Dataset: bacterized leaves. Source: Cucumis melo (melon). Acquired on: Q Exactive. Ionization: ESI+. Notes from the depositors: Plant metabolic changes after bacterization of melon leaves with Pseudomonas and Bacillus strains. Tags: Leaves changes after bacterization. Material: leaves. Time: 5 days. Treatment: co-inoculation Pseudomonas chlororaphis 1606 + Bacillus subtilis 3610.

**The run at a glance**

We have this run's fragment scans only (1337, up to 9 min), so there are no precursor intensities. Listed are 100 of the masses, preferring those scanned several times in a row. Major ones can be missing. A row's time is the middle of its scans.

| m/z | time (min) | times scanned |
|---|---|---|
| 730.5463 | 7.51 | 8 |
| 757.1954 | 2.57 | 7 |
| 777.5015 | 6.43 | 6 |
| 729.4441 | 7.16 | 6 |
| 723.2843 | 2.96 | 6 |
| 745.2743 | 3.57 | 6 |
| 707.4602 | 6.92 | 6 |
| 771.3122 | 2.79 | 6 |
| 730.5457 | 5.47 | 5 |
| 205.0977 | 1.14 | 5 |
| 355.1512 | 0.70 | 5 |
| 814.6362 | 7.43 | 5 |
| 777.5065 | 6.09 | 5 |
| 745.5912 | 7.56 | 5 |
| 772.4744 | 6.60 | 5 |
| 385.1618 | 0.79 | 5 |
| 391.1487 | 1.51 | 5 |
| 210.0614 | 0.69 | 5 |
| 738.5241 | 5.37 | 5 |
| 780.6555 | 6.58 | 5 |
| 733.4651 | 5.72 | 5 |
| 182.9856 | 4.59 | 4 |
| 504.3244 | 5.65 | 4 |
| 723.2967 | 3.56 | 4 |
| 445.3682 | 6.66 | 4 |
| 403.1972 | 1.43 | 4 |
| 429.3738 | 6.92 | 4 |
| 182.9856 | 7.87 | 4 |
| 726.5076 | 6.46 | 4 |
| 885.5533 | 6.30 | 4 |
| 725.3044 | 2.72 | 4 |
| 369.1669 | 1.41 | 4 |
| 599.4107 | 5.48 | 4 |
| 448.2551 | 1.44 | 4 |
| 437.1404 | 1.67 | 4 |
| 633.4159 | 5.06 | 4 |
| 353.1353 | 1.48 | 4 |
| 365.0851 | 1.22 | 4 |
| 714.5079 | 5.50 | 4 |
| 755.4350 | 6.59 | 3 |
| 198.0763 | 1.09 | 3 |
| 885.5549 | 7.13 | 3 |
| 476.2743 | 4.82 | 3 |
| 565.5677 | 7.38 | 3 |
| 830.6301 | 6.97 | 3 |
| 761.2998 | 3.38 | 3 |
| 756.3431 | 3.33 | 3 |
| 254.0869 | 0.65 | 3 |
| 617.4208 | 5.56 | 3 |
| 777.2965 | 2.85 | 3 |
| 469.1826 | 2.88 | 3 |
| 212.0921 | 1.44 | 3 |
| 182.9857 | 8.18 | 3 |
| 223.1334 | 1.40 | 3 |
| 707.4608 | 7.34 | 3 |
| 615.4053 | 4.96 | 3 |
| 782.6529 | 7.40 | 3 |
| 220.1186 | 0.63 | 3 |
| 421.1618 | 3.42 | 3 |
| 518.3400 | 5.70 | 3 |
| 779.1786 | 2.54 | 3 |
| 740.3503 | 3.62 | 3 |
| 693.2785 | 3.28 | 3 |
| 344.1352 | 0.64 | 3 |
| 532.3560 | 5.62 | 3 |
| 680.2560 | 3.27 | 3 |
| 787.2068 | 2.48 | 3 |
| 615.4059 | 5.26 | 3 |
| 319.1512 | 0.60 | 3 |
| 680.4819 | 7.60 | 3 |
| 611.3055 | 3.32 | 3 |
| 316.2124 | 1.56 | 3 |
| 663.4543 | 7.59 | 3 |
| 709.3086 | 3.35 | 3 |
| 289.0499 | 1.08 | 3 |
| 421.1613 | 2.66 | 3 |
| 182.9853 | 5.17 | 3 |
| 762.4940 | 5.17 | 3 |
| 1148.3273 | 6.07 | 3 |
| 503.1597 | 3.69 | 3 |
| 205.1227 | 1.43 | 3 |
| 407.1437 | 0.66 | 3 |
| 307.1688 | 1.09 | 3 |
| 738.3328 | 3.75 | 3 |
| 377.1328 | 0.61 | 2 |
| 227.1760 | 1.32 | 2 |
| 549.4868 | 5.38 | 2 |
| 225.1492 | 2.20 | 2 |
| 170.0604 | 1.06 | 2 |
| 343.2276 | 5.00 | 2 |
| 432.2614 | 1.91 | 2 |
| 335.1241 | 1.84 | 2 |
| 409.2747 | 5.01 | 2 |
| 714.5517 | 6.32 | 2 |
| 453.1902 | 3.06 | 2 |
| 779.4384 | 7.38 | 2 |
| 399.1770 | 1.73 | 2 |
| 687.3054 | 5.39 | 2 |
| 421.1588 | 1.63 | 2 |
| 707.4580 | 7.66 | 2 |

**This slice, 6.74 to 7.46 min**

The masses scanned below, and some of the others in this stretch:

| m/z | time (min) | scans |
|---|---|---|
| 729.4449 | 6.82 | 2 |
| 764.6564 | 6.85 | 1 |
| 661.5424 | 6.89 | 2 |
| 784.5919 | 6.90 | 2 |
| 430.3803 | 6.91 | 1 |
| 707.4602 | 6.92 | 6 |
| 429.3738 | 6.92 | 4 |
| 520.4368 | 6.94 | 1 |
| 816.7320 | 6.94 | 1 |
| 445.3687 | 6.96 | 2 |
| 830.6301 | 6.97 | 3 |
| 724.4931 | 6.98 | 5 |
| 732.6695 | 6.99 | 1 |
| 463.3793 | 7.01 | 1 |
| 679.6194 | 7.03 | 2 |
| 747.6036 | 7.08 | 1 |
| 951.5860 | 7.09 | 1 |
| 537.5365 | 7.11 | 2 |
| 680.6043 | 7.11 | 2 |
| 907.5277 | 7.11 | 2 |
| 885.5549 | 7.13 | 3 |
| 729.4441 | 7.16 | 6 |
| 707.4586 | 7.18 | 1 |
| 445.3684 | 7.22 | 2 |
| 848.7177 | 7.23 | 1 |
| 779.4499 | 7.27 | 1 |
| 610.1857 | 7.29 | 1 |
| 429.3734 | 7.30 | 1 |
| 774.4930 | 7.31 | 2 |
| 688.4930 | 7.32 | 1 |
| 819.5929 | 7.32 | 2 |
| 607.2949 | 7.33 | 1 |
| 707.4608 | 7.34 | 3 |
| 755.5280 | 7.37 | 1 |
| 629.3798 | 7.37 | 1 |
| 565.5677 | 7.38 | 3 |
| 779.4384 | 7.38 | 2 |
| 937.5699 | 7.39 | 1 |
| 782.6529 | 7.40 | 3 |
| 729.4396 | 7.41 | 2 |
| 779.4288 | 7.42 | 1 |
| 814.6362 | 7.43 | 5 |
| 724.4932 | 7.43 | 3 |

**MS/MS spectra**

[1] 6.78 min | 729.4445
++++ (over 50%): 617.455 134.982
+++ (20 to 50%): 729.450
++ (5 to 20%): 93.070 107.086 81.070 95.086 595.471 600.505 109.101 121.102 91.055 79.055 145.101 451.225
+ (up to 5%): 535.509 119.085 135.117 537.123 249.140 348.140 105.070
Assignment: By mass alone: 145.101 C11H13+, 121.102 C9H13+, 109.101 C8H13+, 107.086 C8H11+, 95.086 C7H11+, 93.070 C7H9+, 91.055 C7H7+, 81.070 C6H9+, 79.055 C6H7+.

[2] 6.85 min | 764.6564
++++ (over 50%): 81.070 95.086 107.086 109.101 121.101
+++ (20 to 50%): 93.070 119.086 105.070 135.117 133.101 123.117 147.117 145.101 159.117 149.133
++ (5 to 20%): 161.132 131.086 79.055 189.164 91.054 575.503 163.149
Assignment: By mass alone: 163.149 C12H19+, 161.132 C12H17+, 159.117 C12H15+, 149.133 C11H17+, 147.117 C11H15+, 145.101 C11H13+, 135.117 C10H15+, 133.101 C10H13+, 131.086 C10H11+, 123.117 C9H15+, 121.101 C9H13+, 119.086 C9H11+, 109.101 C8H13+, 107.086 C8H11+, 105.070 C8H9+, 95.086 C7H11+, 93.070 C7H9+, 91.054 C7H7+, 81.070 C6H9+, 79.055 C6H7+.

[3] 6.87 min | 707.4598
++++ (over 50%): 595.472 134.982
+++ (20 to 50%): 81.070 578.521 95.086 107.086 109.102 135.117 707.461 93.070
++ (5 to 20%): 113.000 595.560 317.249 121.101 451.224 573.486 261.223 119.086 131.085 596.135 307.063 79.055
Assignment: C38H69NaO8P+; most likely C38H69O8P as [M+Na]+. No structure assigned. Estimated probability 0.90. Class: Glycerophospholipids.
Annotated peaks:
  707.461 = C38H69NaO8P+ precursor
  573.486 = C35H66NaO4+
  451.224 = C22H37NaO6P+
  317.249 = C21H33O2+
  261.223 = C18H29O+
  135.117 = C10H15+
  134.982 = CH5NaO4P+
  131.085 = C10H11+
  121.101 = C9H13+
  119.086 = C9H11+
  109.102 = C8H13+
  107.086 = C8H11+
  95.086 = C7H11+
  93.070 = C7H9+
  81.070 = C6H9+
  79.055 = C6H7+

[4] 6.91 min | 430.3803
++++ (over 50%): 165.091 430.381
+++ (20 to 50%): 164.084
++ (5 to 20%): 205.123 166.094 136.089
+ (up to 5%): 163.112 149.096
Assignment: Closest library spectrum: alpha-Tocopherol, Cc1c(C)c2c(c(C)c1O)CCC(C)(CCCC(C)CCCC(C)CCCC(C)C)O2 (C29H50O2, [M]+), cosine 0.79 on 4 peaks; too weak to name it.

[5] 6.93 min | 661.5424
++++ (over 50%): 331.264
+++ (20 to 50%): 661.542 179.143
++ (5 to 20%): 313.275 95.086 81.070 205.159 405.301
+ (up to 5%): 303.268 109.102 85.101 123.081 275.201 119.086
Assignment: Tentative formulas, best first: C41H73O6+ 0.86. Top candidate: [M+H]+ of C41H72O6. If C41H73O6+: fragment formulas: 405.301 C25H41O4+, 331.264 C22H35O2+, 313.275 C19H37O3+, 303.268 C21H35O+, 205.159 C14H21O+, 179.143 C12H19O+, 109.102 C8H13+, 95.086 C7H11+, 81.070 C6H9+.

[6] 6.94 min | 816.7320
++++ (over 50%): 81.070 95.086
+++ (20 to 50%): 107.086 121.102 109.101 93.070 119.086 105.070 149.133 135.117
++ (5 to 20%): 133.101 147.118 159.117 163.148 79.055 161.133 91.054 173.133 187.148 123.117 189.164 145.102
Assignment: By mass alone: 173.133 C13H17+, 163.148 C12H19+, 161.133 C12H17+, 159.117 C12H15+, 149.133 C11H17+, 147.118 C11H15+, 145.102 C11H13+, 135.117 C10H15+, 133.101 C10H13+, 123.117 C9H15+, 121.102 C9H13+, 119.086 C9H11+, 109.101 C8H13+, 107.086 C8H11+, 105.070 C8H9+, 95.086 C7H11+, 93.070 C7H9+, 91.054 C7H7+, 81.070 C6H9+, 79.055 C6H7+.

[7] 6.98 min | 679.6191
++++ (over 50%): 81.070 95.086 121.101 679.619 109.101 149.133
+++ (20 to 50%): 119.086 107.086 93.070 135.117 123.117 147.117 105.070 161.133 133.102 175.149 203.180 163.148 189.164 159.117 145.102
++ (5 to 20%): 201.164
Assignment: Tentative formulas, best first: C50H79+ 0.73. Top candidate: [M+H]+ of C50H78. If C50H79+: assigned ions: 203.180 C15H23+, 201.164 C15H21+, 189.164 C14H21+, 175.149 C13H19+, 163.148 C12H19+, 161.133 C12H17+, 159.117 C12H15+, 149.133 C11H17+, 147.117 C11H15+, 145.102 C11H13+, 135.117 C10H15+, 133.102 C10H13+, 123.117 C9H15+, 121.101 C9H13+, 119.086 C9H11+, 109.101 C8H13+, 107.086 C8H11+, 105.070 C8H9+, 95.086 C7H11+, 93.070 C7H9+, 81.070 C6H9+.

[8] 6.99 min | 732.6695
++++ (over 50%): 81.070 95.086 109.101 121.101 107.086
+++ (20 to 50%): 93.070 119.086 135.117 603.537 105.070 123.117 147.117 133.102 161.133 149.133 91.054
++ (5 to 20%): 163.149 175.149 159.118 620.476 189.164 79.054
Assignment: Tentative composition C50H86NO2+. Estimated probability 0.76. Class: Prenol lipids.
Annotated peaks:
  603.537 = C42H69NO+•
  189.164 = C14H21+
  175.149 = C13H19+
  163.149 = C12H19+
  161.133 = C12H17+
  159.118 = C12H15+
  149.133 = C11H17+
  147.117 = C11H15+
  135.117 = C10H15+
  133.102 = C10H13+
  123.117 = C9H15+
  121.101 = C9H13+
  119.086 = C9H11+
  109.101 = C8H13+
  107.086 = C8H11+
  105.070 = C8H9+
  95.086 = C7H11+
  93.070 = C7H9+
  91.054 = C7H7+
  81.070 = C6H9+
  79.054 = C6H7+

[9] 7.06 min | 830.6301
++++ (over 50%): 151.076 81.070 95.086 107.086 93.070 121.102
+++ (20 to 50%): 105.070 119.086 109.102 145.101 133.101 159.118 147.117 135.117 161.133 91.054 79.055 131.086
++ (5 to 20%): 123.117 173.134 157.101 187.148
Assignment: By mass alone: 173.134 C13H17+, 161.133 C12H17+, 159.118 C12H15+, 157.101 C12H13+, 147.117 C11H15+, 145.101 C11H13+, 135.117 C10H15+, 133.101 C10H13+, 131.086 C10H11+, 123.117 C9H15+, 121.102 C9H13+, 119.086 C9H11+, 109.102 C8H13+, 107.086 C8H11+, 105.070 C8H9+, 95.086 C7H11+, 93.070 C7H9+, 91.054 C7H7+, 81.070 C6H9+, 79.055 C6H7+.

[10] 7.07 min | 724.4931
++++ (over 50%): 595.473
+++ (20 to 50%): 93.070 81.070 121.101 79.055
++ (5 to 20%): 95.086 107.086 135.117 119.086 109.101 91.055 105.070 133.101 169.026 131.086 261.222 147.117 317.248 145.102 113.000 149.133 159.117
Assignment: Tentative composition C40H71NO8P+. Estimated probability 0.86.
Annotated peaks:
  317.248 = C21H33O2+
  261.222 = C18H29O+
  169.026 = C4H10O5P+
  159.117 = C12H15+
  149.133 = C11H17+
  147.117 = C11H15+
  145.102 = C11H13+
  135.117 = C10H15+
  133.101 = C10H13+
  131.086 = C10H11+
  121.101 = C9H13+
  119.086 = C9H11+
  113.000 = CH6O4P+
  109.101 = C8H13+
  107.086 = C8H11+
  105.070 = C8H9+
  95.086 = C7H11+
  93.070 = C7H9+
  91.055 = C7H7+
  81.070 = C6H9+
  79.055 = C6H7+

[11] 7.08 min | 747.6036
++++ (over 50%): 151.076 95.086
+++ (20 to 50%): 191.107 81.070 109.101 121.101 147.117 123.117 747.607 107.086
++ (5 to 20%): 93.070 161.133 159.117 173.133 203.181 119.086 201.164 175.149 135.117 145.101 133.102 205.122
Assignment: Tentative formulas, best first: C41H84N2O7P+ 0.43. By mass alone: 173.133 C13H17+, 161.133 C12H17+, 159.117 C12H15+, 147.117 C11H15+, 145.101 C11H13+, 135.117 C10H15+, 133.102 C10H13+, 123.117 C9H15+, 121.101 C9H13+, 119.086 C9H11+, 109.101 C8H13+, 107.086 C8H11+, 95.086 C7H11+, 93.070 C7H9+, 81.070 C6H9+.

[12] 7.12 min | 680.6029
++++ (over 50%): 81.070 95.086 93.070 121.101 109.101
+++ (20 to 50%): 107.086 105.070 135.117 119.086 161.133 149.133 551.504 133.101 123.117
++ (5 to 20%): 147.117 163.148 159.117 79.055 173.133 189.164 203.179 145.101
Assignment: C45H78NO3+; most likely C45H74O3 as [M+NH4]+. No structure assigned. Estimated probability 0.74.
Annotated peaks:
  203.179 = C15H23+
  189.164 = C14H21+
  173.133 = C13H17+
  163.148 = C12H19+
  161.133 = C12H17+
  159.117 = C12H15+
  149.133 = C11H17+
  147.117 = C11H15+
  145.101 = C11H13+
  135.117 = C10H15+
  133.101 = C10H13+
  123.117 = C9H15+
  121.101 = C9H13+
  119.086 = C9H11+
  109.101 = C8H13+
  107.086 = C8H11+
  105.070 = C8H9+
  95.086 = C7H11+
  93.070 = C7H9+
  81.070 = C6H9+
  79.055 = C6H7+

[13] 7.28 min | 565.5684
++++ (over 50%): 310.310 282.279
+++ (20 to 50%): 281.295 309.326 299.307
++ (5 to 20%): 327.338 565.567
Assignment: Likely N-[2-(hexadecanoylamino)ethyl]octadecanamide, CCCCCCCCCCCCCCCCCC(=O)NCCNC(=O)CCCCCCCCCCCCCCC or a close isomer (C36H72N2O2, [M+H]+). Estimated probability 0.73. Class: Fatty Acyls.
Annotated peaks:
  565.567 = C36H73N2O2+ precursor
  327.338 = C20H43N2O+
  310.310 = C20H40NO+
  309.326 = C20H41N2+
  299.307 = C18H39N2O+
  282.279 = C18H36NO+
  281.295 = C18H37N2+

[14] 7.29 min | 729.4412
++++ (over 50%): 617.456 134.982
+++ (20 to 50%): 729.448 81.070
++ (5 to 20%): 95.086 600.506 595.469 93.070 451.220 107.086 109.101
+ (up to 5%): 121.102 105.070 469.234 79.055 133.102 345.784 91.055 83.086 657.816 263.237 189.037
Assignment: By mass alone: 109.101 C8H13+, 107.086 C8H11+, 95.086 C7H11+, 93.070 C7H9+, 81.070 C6H9+.

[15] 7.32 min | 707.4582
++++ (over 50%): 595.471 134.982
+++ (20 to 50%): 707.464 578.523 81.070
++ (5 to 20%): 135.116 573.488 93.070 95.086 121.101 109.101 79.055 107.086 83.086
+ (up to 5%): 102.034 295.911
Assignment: By mass alone: 135.116 C10H15+, 121.101 C9H13+, 109.101 C8H13+, 107.086 C8H11+, 95.086 C7H11+, 93.070 C7H9+, 83.086 C6H11+, 81.070 C6H9+, 79.055 C6H7+.

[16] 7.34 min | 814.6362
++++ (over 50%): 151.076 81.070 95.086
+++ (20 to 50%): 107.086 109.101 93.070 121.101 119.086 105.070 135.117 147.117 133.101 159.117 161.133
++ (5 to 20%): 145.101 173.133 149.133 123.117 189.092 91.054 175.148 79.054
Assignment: By mass alone: 173.133 C13H17+, 161.133 C12H17+, 159.117 C12H15+, 149.133 C11H17+, 147.117 C11H15+, 145.101 C11H13+, 135.117 C10H15+, 133.101 C10H13+, 123.117 C9H15+, 121.101 C9H13+, 119.086 C9H11+, 109.101 C8H13+, 107.086 C8H11+, 105.070 C8H9+, 95.086 C7H11+, 93.070 C7H9+, 91.054 C7H7+, 81.070 C6H9+, 79.054 C6H7+.

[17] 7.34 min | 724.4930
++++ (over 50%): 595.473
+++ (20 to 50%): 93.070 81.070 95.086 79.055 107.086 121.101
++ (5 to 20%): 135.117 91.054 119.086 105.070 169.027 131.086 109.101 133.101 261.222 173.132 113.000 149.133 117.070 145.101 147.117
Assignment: Tentative composition C38H72NNaO8P+. Another ion of the same compound would help confirm this. Estimated probability 0.76.
Annotated peaks:
  261.222 = C18H29O+
  173.132 = C13H17+
  149.133 = C11H17+
  147.117 = C11H15+
  145.101 = C11H13+
  135.117 = C10H15+
  133.101 = C10H13+
  131.086 = C10H11+
  121.101 = C9H13+
  119.086 = C9H11+
  117.070 = C9H9+
  109.101 = C8H13+
  107.086 = C8H11+
  105.070 = C8H9+
  95.086 = C7H11+
  93.070 = C7H9+
  91.054 = C7H7+
  81.070 = C6H9+
  79.055 = C6H7+

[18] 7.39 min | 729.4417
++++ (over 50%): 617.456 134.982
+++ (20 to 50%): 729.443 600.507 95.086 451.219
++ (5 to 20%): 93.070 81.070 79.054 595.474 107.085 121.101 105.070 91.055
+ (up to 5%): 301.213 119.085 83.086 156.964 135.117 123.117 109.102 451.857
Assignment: By mass alone: 121.101 C9H13+, 107.085 C8H11+, 105.070 C8H9+, 95.086 C7H11+, 93.070 C7H9+, 91.055 C7H7+, 81.070 C6H9+, 79.054 C6H7+.

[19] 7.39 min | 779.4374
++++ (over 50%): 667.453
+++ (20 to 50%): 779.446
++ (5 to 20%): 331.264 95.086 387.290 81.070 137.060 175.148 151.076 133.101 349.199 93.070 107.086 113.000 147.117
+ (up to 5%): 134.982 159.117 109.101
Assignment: By mass alone: 147.117 C11H15+, 133.101 C10H13+, 107.086 C8H11+, 95.086 C7H11+, 93.070 C7H9+, 81.070 C6H9+.

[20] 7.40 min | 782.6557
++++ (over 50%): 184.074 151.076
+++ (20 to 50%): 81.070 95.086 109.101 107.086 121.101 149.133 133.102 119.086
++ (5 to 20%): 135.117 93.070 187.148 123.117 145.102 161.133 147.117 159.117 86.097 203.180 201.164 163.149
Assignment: By mass alone: 163.149 C12H19+, 161.133 C12H17+, 159.117 C12H15+, 149.133 C11H17+, 147.117 C11H15+, 145.102 C11H13+, 135.117 C10H15+, 133.102 C10H13+, 123.117 C9H15+, 121.101 C9H13+, 119.086 C9H11+, 109.101 C8H13+, 107.086 C8H11+, 95.086 C7H11+, 93.070 C7H9+, 86.097 C5H12N+, 81.070 C6H9+.

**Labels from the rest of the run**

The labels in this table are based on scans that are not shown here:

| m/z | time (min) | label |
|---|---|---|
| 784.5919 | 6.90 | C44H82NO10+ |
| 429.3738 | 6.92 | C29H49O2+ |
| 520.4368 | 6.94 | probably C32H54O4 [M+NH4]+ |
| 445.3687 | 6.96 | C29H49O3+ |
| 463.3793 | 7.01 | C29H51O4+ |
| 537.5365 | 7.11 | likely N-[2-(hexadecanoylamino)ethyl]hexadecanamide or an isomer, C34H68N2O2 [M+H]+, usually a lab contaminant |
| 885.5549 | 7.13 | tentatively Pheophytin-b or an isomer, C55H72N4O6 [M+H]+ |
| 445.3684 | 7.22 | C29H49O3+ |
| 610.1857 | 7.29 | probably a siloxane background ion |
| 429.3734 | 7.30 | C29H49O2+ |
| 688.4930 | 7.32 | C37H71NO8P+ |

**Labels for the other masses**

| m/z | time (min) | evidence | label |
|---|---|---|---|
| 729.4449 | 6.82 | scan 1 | not assigned |
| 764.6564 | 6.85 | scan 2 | not assigned |
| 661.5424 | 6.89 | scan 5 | not assigned |
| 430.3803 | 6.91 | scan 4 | not assigned |
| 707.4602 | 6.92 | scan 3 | probably C38H69O8P [M+Na]+ |
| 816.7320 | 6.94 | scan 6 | not assigned |
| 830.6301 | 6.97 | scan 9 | not assigned |
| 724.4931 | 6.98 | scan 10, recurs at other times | tentatively C40H71NO8P+ (perhaps background, or a peak's tail) |
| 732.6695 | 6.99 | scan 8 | tentatively C50H86NO2+ |
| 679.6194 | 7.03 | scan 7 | not assigned |
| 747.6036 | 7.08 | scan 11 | not assigned |
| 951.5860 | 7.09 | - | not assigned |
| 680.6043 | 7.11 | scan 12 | probably C45H74O3 [M+NH4]+ |
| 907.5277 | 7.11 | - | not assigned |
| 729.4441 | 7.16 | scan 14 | not assigned |
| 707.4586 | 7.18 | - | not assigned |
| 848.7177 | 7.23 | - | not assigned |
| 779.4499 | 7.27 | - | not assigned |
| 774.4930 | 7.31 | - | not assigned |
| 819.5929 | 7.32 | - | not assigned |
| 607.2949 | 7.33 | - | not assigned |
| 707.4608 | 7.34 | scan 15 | not assigned |
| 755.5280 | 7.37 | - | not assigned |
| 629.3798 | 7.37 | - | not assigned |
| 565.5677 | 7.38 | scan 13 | likely N-[2-(hexadecanoylamino)ethyl]octadecanamide or an isomer, C36H72N2O2 [M+H]+, usually a lab contaminant |
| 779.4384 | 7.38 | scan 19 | not assigned |
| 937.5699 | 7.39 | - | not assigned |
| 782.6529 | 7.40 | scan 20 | not assigned |
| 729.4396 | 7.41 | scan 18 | not assigned |
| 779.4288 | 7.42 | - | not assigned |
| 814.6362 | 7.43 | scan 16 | not assigned |
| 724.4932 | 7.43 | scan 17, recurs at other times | tentatively C38H72NNaO8P+ (perhaps background, or a peak's tail) |